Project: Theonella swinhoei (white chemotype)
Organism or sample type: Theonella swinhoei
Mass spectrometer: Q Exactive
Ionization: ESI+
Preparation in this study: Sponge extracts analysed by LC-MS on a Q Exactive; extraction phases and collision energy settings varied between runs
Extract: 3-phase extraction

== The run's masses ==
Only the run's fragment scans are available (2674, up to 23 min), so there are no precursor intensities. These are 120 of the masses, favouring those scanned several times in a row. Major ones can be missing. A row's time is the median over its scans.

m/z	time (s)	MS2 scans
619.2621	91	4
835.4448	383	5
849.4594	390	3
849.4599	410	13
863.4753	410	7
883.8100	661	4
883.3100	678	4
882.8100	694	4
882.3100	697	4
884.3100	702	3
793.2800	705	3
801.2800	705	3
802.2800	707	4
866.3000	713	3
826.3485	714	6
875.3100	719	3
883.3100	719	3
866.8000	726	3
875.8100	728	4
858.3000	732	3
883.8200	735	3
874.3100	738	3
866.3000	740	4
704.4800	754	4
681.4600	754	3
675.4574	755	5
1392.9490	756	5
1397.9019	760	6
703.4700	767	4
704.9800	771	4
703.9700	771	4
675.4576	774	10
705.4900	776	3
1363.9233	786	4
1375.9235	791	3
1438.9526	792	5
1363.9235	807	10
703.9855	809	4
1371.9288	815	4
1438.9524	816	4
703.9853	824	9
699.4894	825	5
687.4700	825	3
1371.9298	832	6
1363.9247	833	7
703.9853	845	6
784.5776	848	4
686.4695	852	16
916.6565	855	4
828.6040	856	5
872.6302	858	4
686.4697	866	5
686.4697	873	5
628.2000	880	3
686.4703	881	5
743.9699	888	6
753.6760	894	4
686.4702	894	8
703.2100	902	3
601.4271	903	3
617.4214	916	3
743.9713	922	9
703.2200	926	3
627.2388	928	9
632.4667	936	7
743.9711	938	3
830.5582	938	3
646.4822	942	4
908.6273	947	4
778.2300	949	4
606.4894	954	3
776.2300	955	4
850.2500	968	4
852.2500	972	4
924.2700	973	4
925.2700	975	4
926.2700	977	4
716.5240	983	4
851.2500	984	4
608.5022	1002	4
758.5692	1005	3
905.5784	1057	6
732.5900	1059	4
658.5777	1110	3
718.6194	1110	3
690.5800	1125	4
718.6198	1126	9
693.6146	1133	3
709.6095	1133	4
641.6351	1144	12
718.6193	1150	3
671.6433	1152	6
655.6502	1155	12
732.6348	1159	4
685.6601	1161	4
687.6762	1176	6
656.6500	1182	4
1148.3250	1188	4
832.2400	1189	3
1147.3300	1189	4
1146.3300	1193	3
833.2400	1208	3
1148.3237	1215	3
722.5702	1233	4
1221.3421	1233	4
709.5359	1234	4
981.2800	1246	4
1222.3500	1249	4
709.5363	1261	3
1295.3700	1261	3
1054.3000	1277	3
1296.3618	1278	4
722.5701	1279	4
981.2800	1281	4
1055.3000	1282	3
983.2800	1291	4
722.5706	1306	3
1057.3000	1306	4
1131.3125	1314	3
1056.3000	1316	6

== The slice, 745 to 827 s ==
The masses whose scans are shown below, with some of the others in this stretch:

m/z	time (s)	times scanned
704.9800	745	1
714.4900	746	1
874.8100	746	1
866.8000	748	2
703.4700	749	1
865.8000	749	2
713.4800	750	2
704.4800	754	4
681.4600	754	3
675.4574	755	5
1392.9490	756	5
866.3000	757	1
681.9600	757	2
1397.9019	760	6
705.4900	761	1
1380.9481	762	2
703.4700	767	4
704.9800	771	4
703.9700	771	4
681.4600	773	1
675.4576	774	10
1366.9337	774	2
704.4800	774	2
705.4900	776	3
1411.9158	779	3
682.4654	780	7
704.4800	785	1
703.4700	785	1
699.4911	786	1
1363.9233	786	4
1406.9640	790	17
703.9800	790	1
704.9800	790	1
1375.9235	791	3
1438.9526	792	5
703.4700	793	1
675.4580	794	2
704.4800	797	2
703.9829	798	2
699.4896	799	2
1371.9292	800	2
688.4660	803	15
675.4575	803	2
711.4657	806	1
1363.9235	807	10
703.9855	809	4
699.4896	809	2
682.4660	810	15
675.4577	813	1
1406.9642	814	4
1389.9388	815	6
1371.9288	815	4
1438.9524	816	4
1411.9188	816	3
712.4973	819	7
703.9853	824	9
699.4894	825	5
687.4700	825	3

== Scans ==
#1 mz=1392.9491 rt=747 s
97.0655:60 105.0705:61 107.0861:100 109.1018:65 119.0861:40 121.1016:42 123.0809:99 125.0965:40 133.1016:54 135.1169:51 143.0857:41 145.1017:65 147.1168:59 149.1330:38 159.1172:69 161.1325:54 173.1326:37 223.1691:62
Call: Ion C77H134NO20+, likely [M+NH4]+ of C77H130O20; structure open.
Annotated peaks: 97.0655: C6H9O+; 105.0705: C8H9+; 107.0861: C8H11+; 109.1018: C8H13+; 119.0861: C9H11+; 123.0809: C8H11O+; 125.0965: C8H13O+; 133.1016: C10H13+; 135.1169: C10H15+; 143.0857: C11H11+; 145.1017: C11H13+; 147.1168: C11H15+; 149.1330: C11H17+; 159.1172: C12H15+; 161.1325: C12H17+; 173.1326: C13H17+; 223.1691: C14H23O2+

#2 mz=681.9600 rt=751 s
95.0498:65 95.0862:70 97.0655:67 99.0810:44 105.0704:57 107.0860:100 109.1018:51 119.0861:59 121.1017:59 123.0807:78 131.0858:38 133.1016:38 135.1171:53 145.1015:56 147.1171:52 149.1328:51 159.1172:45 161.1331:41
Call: Fragments with one fitting formula: 161.1331 C12H17+, 159.1172 C12H15+, 149.1328 C11H17+, 147.1171 C11H15+, 145.1015 C11H13+, 135.1171 C10H15+, 133.1016 C10H13+, 131.0858 C10H11+, 123.0807 C8H11O+, 119.0861 C9H11+, 109.1018 C8H13+, 107.0860 C8H11+, 105.0704 C8H9+, 99.0810 C6H11O+, 97.0655 C6H9O+, 95.0862 C7H11+, 95.0498 C6H7O+. No formula scored well. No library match.

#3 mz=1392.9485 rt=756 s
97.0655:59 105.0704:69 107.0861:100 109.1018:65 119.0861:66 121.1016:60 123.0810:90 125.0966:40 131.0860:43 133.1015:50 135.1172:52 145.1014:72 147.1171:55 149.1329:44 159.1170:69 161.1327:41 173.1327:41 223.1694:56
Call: Ion C77H134NO20+, likely [M+NH4]+ of C77H130O20; structure open.
Annotated peaks: 97.0655: C6H9O+; 105.0704: C8H9+; 107.0861: C8H11+; 109.1018: C8H13+; 119.0861: C9H11+; 123.0810: C8H11O+; 125.0966: C8H13O+; 131.0860: C10H11+; 133.1015: C10H13+; 135.1172: C10H15+; 145.1014: C11H13+; 147.1171: C11H15+; 149.1329: C11H17+; 159.1170: C12H15+; 161.1327: C12H17+; 173.1327: C13H17+; 223.1694: C14H23O2+

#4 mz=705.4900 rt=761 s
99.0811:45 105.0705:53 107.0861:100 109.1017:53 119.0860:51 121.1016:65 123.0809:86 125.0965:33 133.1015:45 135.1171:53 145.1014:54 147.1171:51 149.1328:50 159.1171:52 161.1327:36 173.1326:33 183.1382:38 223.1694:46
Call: Fragments with one fitting formula: 173.1326 C13H17+, 161.1327 C12H17+, 159.1171 C12H15+, 149.1328 C11H17+, 147.1171 C11H15+, 145.1014 C11H13+, 135.1171 C10H15+, 133.1015 C10H13+, 125.0965 C8H13O+, 123.0809 C8H11O+, 119.0860 C9H11+, 109.1017 C8H13+, 107.0861 C8H11+, 105.0705 C8H9+, 99.0811 C6H11O+. Formula candidates: C36H69N2O11+, score 0.13. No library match.

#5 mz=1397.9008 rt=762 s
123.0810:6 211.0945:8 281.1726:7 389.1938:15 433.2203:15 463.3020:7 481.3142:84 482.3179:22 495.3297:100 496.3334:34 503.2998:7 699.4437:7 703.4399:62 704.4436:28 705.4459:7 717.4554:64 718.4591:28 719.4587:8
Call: This mass peaks at the same time as that of scan 1, and the two masses fit one molecule, C77H130O20, as [M+NH4]+ there and [M+Na]+ here. Tentatively swinholide B, COC1CC(C)OC(CCC(C)C(O)C(C)C2OC(=O)C=CC(C)=CCC(O)CC3C=CCC(CC(OC)C(C)C(O)CC(O)C(C)C(C(C)C(O)C(C)CCC4CC(OC)CC(C)O4)OC(=O)C=CC(C)=CCC(O)CC4C=CCC(CC(OC)CC(O)CC(O)C2C)O4)O3)C1 or a related isomer (C77H130O20, [M+Na]+).
Annotated peaks: 123.0810: C8H11O+; 211.0945: C9H16NaO4+; 281.1726: C14H26NaO4+; 389.1938: C20H30NaO6+; 433.2203: C22H34NaO7+; 463.3020: C34H39O+; 503.2998: C27H44NaO7+

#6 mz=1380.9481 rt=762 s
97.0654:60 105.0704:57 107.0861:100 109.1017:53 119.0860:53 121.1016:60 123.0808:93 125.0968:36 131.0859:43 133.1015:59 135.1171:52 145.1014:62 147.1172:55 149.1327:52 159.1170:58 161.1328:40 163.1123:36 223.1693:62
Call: Ion C76H134NO20+, likely [M+NH4]+ of C76H130O20; structure open.
Annotated peaks: 97.0654: C6H9O+; 105.0704: C8H9+; 107.0861: C8H11+; 109.1017: C8H13+; 119.0860: C9H11+; 123.0808: C8H11O+; 125.0968: C8H13O+; 131.0859: C10H11+; 133.1015: C10H13+; 135.1171: C10H15+; 145.1014: C11H13+; 147.1172: C11H15+; 149.1327: C11H17+; 159.1170: C12H15+; 161.1328: C12H17+; 163.1123: C11H15O+; 223.1693: C14H23O2+

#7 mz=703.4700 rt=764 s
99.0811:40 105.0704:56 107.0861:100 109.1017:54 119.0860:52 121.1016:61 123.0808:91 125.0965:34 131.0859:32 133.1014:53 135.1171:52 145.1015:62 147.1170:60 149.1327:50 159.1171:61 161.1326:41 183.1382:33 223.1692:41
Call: Formula candidates: C41H68O7P+, score 0.53. If right, neutral C41H67O7P, [M+H]+. If C41H68O7P+: peaks explained: 223.1692 C14H23O2+, 183.1382 C11H19O2+, 161.1326 C12H17+, 159.1171 C12H15+, 149.1327 C11H17+, 147.1170 C11H15+, 145.1015 C11H13+, 135.1171 C10H15+, 133.1014 C10H13+, 131.0859 C10H11+, 125.0965 C8H13O+, 123.0808 C8H11O+, 119.0860 C9H11+, 109.1017 C8H13+, 107.0861 C8H11+, 105.0704 C8H9+, 99.0811 C6H11O+. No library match.

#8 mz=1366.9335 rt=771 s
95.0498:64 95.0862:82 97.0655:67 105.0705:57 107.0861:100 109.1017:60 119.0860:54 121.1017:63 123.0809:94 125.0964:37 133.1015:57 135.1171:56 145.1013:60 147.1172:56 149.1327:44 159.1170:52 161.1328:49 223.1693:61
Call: Fragments with one fitting formula: 161.1328 C12H17+, 159.1170 C12H15+, 149.1327 C11H17+, 147.1172 C11H15+, 145.1013 C11H13+, 135.1171 C10H15+, 133.1015 C10H13+, 125.0964 C8H13O+, 123.0809 C8H11O+, 119.0860 C9H11+, 109.1017 C8H13+, 107.0861 C8H11+, 105.0705 C8H9+, 97.0655 C6H9O+, 95.0862 C7H11+, 95.0498 C6H7O+. No formula scored well. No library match.

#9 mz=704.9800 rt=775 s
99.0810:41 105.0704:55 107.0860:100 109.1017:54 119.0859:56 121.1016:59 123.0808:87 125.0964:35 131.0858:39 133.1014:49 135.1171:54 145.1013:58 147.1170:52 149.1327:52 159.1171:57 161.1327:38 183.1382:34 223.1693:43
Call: Fragments with one fitting formula: 161.1327 C12H17+, 159.1171 C12H15+, 149.1327 C11H17+, 147.1170 C11H15+, 145.1013 C11H13+, 135.1171 C10H15+, 133.1014 C10H13+, 131.0858 C10H11+, 125.0964 C8H13O+, 123.0808 C8H11O+, 119.0859 C9H11+, 109.1017 C8H13+, 107.0860 C8H11+, 105.0704 C8H9+, 99.0810 C6H11O+. No formula scored well. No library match.

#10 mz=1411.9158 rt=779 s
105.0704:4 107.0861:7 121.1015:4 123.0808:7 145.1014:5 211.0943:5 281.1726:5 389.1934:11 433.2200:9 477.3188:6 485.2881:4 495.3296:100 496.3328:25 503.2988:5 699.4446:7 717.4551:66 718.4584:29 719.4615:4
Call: Ion formula probably C78H132NaO20+.

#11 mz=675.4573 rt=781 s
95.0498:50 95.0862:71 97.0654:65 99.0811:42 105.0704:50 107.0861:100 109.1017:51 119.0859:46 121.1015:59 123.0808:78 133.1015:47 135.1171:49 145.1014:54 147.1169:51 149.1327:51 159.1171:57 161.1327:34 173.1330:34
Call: Fragments with one fitting formula: 173.1330 C13H17+, 161.1327 C12H17+, 159.1171 C12H15+, 149.1327 C11H17+, 147.1169 C11H15+, 145.1014 C11H13+, 135.1171 C10H15+, 133.1015 C10H13+, 123.0808 C8H11O+, 119.0859 C9H11+, 109.1017 C8H13+, 107.0861 C8H11+, 105.0704 C8H9+, 99.0811 C6H11O+, 97.0654 C6H9O+, 95.0862 C7H11+, 95.0498 C6H7O+. Formula candidates: C38H63N2O8+, score 0.34. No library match.

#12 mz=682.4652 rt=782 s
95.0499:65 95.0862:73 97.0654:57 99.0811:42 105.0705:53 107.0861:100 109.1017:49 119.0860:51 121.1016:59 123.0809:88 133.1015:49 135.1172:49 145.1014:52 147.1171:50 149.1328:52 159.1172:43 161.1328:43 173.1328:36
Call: Fragments with one fitting formula: 173.1328 C13H17+, 161.1328 C12H17+, 159.1172 C12H15+, 149.1328 C11H17+, 147.1171 C11H15+, 145.1014 C11H13+, 135.1172 C10H15+, 133.1015 C10H13+, 123.0809 C8H11O+, 119.0860 C9H11+, 109.1017 C8H13+, 107.0861 C8H11+, 105.0705 C8H9+, 99.0811 C6H11O+, 97.0654 C6H9O+, 95.0862 C7H11+, 95.0499 C6H7O+. Formula candidates: C36H64N3O9+, score 0.13. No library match.

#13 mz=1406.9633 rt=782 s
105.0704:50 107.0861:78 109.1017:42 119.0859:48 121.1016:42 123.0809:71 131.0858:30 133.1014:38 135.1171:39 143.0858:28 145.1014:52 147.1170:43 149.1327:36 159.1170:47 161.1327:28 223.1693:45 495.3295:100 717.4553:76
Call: Tentatively COC1CC(C)OC(CCC(C)C2OC(=O)C=CC(C)=CCC(O)CC3C=CCC(CC(OC)C(C)C(O)CC(O)C(C)C(O)C(C)C(C(C)CCC4CC(OC)CC(C)O4)OC(=O)C=CC(C)=CCC(O)CC4C=CCC(CC(OC)C(C)C(O)CC(O)C(C)C(O)C2C)O4)O3)C1 or a related isomer (C78H132O20, [M+NH4]+).
Annotated peaks: 105.0704: C8H9+; 107.0861: C8H11+; 109.1017: C8H13+; 119.0859: C9H11+; 123.0809: C8H11O+; 131.0858: C10H11+; 133.1014: C10H13+; 135.1171: C10H15+; 143.0858: C11H11+; 145.1014: C11H13+; 147.1170: C11H15+; 149.1327: C11H17+; 159.1170: C12H15+; 161.1327: C12H17+; 223.1693: C14H23O2+; 495.3295: C35H43O2+

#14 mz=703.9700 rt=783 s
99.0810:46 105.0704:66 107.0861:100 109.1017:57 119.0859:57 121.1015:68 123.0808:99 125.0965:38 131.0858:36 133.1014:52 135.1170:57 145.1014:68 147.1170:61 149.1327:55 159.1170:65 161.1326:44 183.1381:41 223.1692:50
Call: Fragments with one fitting formula: 161.1326 C12H17+, 159.1170 C12H15+, 149.1327 C11H17+, 147.1170 C11H15+, 145.1014 C11H13+, 135.1170 C10H15+, 133.1014 C10H13+, 131.0858 C10H11+, 125.0965 C8H13O+, 123.0808 C8H11O+, 119.0859 C9H11+, 109.1017 C8H13+, 107.0861 C8H11+, 105.0704 C8H9+, 99.0810 C6H11O+. No formula scored well. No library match.

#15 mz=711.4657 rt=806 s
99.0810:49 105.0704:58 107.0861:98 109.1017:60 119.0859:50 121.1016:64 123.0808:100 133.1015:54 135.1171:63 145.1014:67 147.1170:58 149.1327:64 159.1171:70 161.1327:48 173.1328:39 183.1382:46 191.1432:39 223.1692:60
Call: Fragments with one fitting formula: 173.1328 C13H17+, 161.1327 C12H17+, 159.1171 C12H15+, 149.1327 C11H17+, 147.1170 C11H15+, 145.1014 C11H13+, 135.1171 C10H15+, 133.1015 C10H13+, 123.0808 C8H11O+, 119.0859 C9H11+, 109.1017 C8H13+, 107.0861 C8H11+, 105.0704 C8H9+, 99.0810 C6H11O+. Formula candidates: C39H67O11+, score 0.24. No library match.

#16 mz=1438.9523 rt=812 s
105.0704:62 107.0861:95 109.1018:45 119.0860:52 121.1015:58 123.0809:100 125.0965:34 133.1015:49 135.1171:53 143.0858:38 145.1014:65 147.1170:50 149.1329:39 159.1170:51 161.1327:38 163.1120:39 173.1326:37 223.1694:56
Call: Fragments with one fitting formula: 173.1326 C13H17+, 161.1327 C12H17+, 159.1170 C12H15+, 149.1329 C11H17+, 147.1170 C11H15+, 145.1014 C11H13+, 143.0858 C11H11+, 135.1171 C10H15+, 133.1015 C10H13+, 125.0965 C8H13O+, 123.0809 C8H11O+, 119.0860 C9H11+, 109.1018 C8H13+, 107.0861 C8H11+, 105.0704 C8H9+. No formula scored well. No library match.

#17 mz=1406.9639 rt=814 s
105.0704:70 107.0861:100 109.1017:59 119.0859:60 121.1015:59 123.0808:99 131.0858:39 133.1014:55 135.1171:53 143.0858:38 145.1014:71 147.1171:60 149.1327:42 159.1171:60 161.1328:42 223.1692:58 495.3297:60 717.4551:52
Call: Ion C78H136NO20+, likely [M+NH4]+ of C78H132O20; structure open.
Candidates for C78H132O20 [M+NH4]+, with the chance of each: 7% Swinholide A, COC1CC(C)OC(CCC(C)C(O)C(C)C2OC(=O)C=CC(C)=CCC(O)CC3C=CCC(CC(OC)C(C)C(O)CC(O)C(C)C(C(C)C(O)C(C)CCC4CC(OC)CC(C)O4)OC(=O)C=CC(C)=CCC(O)CC4C=CCC(CC(OC)C(C)C(O)CC(O)C2C)O4)O3)C1; 4% COC1CC(C)OC(CCC(C)C(O)C(C)C(O)C(C)C2CC(O)C(C)C(OC)CC3CC=CC(CC(O)CC=C(C)C=CC(=O)OC(C(C)CCC4CC(OC)CC(C)O4)C(C)C(O)C(C)C(O)CC(O)C(C)C(OC)CC4CC=CC(CC(O)CC=C(C)C=CC(=O)O2)O4)O3)C1; 89% none of these
Annotated peaks: 105.0704: C8H9+; 107.0861: C8H11+; 109.1017: C8H13+; 119.0859: C9H11+; 123.0808: C8H11O+; 131.0858: C10H11+; 133.1014: C10H13+; 135.1171: C10H15+; 143.0858: C11H11+; 145.1014: C11H13+; 147.1171: C11H15+; 149.1327: C11H17+; 159.1171: C12H15+; 161.1328: C12H17+; 223.1692: C14H23O2+; 495.3297: C35H43O2+

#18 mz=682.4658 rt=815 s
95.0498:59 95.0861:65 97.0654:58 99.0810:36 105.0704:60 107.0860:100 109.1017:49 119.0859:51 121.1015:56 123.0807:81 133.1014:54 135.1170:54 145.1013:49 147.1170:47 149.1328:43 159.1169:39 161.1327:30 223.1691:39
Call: Fragments with one fitting formula: 161.1327 C12H17+, 159.1169 C12H15+, 149.1328 C11H17+, 147.1170 C11H15+, 145.1013 C11H13+, 135.1170 C10H15+, 133.1014 C10H13+, 123.0807 C8H11O+, 119.0859 C9H11+, 109.1017 C8H13+, 107.0860 C8H11+, 105.0704 C8H9+, 99.0810 C6H11O+, 97.0654 C6H9O+, 95.0861 C7H11+, 95.0498 C6H7O+. Formula candidates: C34H69NO10P+, score 0.44; C41H64NO7+, score 0.11. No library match.

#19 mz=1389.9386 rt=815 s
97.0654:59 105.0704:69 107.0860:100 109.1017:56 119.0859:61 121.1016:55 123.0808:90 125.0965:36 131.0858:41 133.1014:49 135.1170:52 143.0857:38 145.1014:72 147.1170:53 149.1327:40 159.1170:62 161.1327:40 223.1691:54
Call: Tentatively COC1CC(C)OC(CCC(C)C(O)C(C)C2OC(=O)C=CC(C)=CCC(O)CC3C=CCC(CC(OC)C(C)C(O)CC(O)C(C)C(C(C)C(O)C(C)CCC4CC(OC)CC(C)O4)OC(=O)C=CC(C)=CCC(O)CC4C=CC(CO4)CC(OC)C(C)C(O)CC(O)C2C)O3)C1 or a related isomer (C78H132O20, [M+H]+).
Annotated peaks: 97.0654: C6H9O+; 105.0704: C8H9+; 107.0860: C8H11+; 109.1017: C8H13+; 119.0859: C9H11+; 123.0808: C8H11O+; 125.0965: C8H13O+; 131.0858: C10H11+; 133.1014: C10H13+; 135.1170: C10H15+; 143.0857: C11H11+; 145.1014: C11H13+; 147.1170: C11H15+; 149.1327: C11H17+; 159.1170: C12H15+; 161.1327: C12H17+

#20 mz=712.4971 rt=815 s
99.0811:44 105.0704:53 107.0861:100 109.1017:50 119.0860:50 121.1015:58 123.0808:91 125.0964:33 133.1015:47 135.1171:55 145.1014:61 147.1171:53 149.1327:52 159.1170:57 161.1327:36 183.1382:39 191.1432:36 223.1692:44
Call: Ion formula probably C39H70NO10+. This scan alone may not settle the call.
Annotated peaks: 99.0811: C6H11O+; 105.0704: C8H9+; 107.0861: C8H11+; 109.1017: C8H13+; 119.0860: C9H11+; 123.0808: C8H11O+; 125.0964: C8H13O+; 133.1015: C10H13+; 135.1171: C10H15+; 145.1014: C11H13+; 147.1171: C11H15+; 149.1327: C11H17+; 159.1170: C12H15+; 161.1327: C12H17+; 183.1382: C11H19O2+; 191.1432: C13H19O+; 223.1692: C14H23O2+

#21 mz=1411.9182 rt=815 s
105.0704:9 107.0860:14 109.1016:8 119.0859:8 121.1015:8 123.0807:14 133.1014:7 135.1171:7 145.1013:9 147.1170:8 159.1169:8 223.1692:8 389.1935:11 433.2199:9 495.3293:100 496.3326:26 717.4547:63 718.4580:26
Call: Ion formula probably C78H132NaO20+. This ion alone may not settle the call.
Annotated peaks: 105.0704: C8H9+; 107.0860: C8H11+; 109.1016: C8H13+; 119.0859: C9H11+; 123.0807: C8H11O+; 133.1014: C10H13+; 135.1171: C10H15+; 145.1013: C11H13+; 147.1170: C11H15+; 159.1169: C12H15+; 223.1692: C14H23O2+; 389.1935: C20H30NaO6+; 433.2199: C22H34NaO7+

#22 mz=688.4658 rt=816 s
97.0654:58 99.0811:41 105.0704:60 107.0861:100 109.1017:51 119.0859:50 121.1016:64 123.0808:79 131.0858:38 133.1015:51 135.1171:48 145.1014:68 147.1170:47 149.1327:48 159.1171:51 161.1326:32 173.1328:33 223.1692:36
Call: Fragments with one fitting formula: 173.1328 C13H17+, 161.1326 C12H17+, 159.1171 C12H15+, 149.1327 C11H17+, 147.1170 C11H15+, 145.1014 C11H13+, 135.1171 C10H15+, 133.1015 C10H13+, 131.0858 C10H11+, 123.0808 C8H11O+, 119.0859 C9H11+, 109.1017 C8H13+, 107.0861 C8H11+, 105.0704 C8H9+, 99.0811 C6H11O+, 97.0654 C6H9O+. Formula candidates: C36H66NO11+, score 0.13. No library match.

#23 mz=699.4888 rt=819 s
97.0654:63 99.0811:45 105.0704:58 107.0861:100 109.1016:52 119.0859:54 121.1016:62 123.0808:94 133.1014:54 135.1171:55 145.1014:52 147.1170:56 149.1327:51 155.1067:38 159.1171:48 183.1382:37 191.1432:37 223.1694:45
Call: Formula candidates: C35H71O13+, score 0.73. If right, neutral C35H70O13, [M+H]+. If C35H71O13+: assigned product ions: 223.1694 C14H23O2+, 191.1432 C13H19O+, 183.1382 C11H19O2+, 159.1171 C12H15+, 155.1067 C9H15O2+, 149.1327 C11H17+, 147.1170 C11H15+, 145.1014 C11H13+, 135.1171 C10H15+, 133.1014 C10H13+, 123.0808 C8H11O+, 119.0859 C9H11+, 109.1016 C8H13+, 107.0861 C8H11+, 105.0704 C8H9+, 99.0811 C6H11O+, 97.0654 C6H9O+. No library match.

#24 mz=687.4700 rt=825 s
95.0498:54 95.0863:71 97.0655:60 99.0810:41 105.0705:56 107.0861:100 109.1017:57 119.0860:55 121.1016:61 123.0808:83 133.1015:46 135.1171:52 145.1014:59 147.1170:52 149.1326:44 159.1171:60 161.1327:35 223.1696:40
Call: Fragments with one fitting formula: 161.1327 C12H17+, 159.1171 C12H15+, 149.1326 C11H17+, 147.1170 C11H15+, 145.1014 C11H13+, 135.1171 C10H15+, 133.1015 C10H13+, 123.0808 C8H11O+, 119.0860 C9H11+, 109.1017 C8H13+, 107.0861 C8H11+, 105.0705 C8H9+, 99.0810 C6H11O+, 97.0655 C6H9O+, 95.0863 C7H11+, 95.0498 C6H7O+. Formula candidates: C37H67O11+, score 0.16. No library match.

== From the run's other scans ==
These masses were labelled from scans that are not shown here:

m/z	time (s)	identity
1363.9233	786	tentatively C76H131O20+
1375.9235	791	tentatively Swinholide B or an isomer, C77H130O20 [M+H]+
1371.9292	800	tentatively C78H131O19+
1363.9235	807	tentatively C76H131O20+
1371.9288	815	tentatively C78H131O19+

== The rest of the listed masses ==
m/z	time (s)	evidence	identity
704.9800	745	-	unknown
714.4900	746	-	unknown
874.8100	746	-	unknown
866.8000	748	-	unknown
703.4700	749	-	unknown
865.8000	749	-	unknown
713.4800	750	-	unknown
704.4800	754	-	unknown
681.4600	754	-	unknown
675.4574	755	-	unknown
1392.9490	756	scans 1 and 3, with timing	probably [M+NH4]+ of the molecule that gives 1397.9019 (tentatively swinholide B or an isomer)
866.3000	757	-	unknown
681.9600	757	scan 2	unknown
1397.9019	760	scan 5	tentatively swinholide B or an isomer, C77H130O20 [M+Na]+
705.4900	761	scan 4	unknown
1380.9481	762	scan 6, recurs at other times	probably C76H130O20 [M+NH4]+ (perhaps background, or a peak's tail)
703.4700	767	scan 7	unknown
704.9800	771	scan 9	unknown
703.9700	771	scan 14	unknown
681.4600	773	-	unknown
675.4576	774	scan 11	unknown
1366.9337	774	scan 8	unknown
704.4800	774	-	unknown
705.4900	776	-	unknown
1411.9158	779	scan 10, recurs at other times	tentatively C78H132NaO20+ (perhaps background, or a peak's tail)
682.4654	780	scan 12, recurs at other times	unknown (perhaps background, or a peak's tail)
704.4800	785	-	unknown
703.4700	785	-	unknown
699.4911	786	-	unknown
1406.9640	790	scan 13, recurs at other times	tentatively COC1CC(C)OC(CCC(C)C2OC(=O)C=CC(C)=CCC(O)CC3C=CCC(CC(OC)C(C)C(O)CC(O)C(C)C(O)C(C)C(C(C)CCC4CC(OC)CC(C)O4)OC(=O)C=CC(C)=CCC(O)CC4C=CCC(CC(OC)C(C)C(O)CC(O)C(C)C(O)C2C)O4)O3)C1 or an isomer, C78H132O20 [M+NH4]+ (perhaps background, or a peak's tail)
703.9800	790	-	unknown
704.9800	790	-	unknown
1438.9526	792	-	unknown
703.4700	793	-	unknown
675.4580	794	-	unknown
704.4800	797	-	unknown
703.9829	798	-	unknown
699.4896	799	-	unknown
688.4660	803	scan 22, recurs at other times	unknown (perhaps background, or a peak's tail)
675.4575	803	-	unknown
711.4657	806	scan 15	unknown
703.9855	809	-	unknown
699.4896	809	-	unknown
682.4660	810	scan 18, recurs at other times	unknown (perhaps background, or a peak's tail)
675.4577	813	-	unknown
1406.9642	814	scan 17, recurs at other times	probably C78H132O20 [M+NH4]+ (perhaps background, or a peak's tail)
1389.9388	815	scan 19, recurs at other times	tentatively COC1CC(C)OC(CCC(C)C(O)C(C)C2OC(=O)C=CC(C)=CCC(O)CC3C=CCC(CC(OC)C(C)C(O)CC(O)C(C)C(C(C)C(O)C(C)CCC4CC(OC)CC(C)O4)OC(=O)C=CC(C)=CCC(O)CC4C=CC(CO4)CC(OC)C(C)C(O)CC(O)C2C)O3)C1 or an isomer, C78H132O20 [M+H]+ (perhaps background, or a peak's tail)
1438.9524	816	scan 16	unknown
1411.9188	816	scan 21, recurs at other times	tentatively C78H132NaO20+ (perhaps background, or a peak's tail)
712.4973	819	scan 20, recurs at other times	tentatively C39H70NO10+ (perhaps background, or a peak's tail)
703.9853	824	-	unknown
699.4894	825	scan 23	unknown
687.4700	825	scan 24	unknown

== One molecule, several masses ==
- At 760 s, 2 masses probably come from one molecule, tentatively swinholide B or an isomer (C77H130O20): 1397.9019 [M+Na]+ and 1392.9490 [M+NH4]+.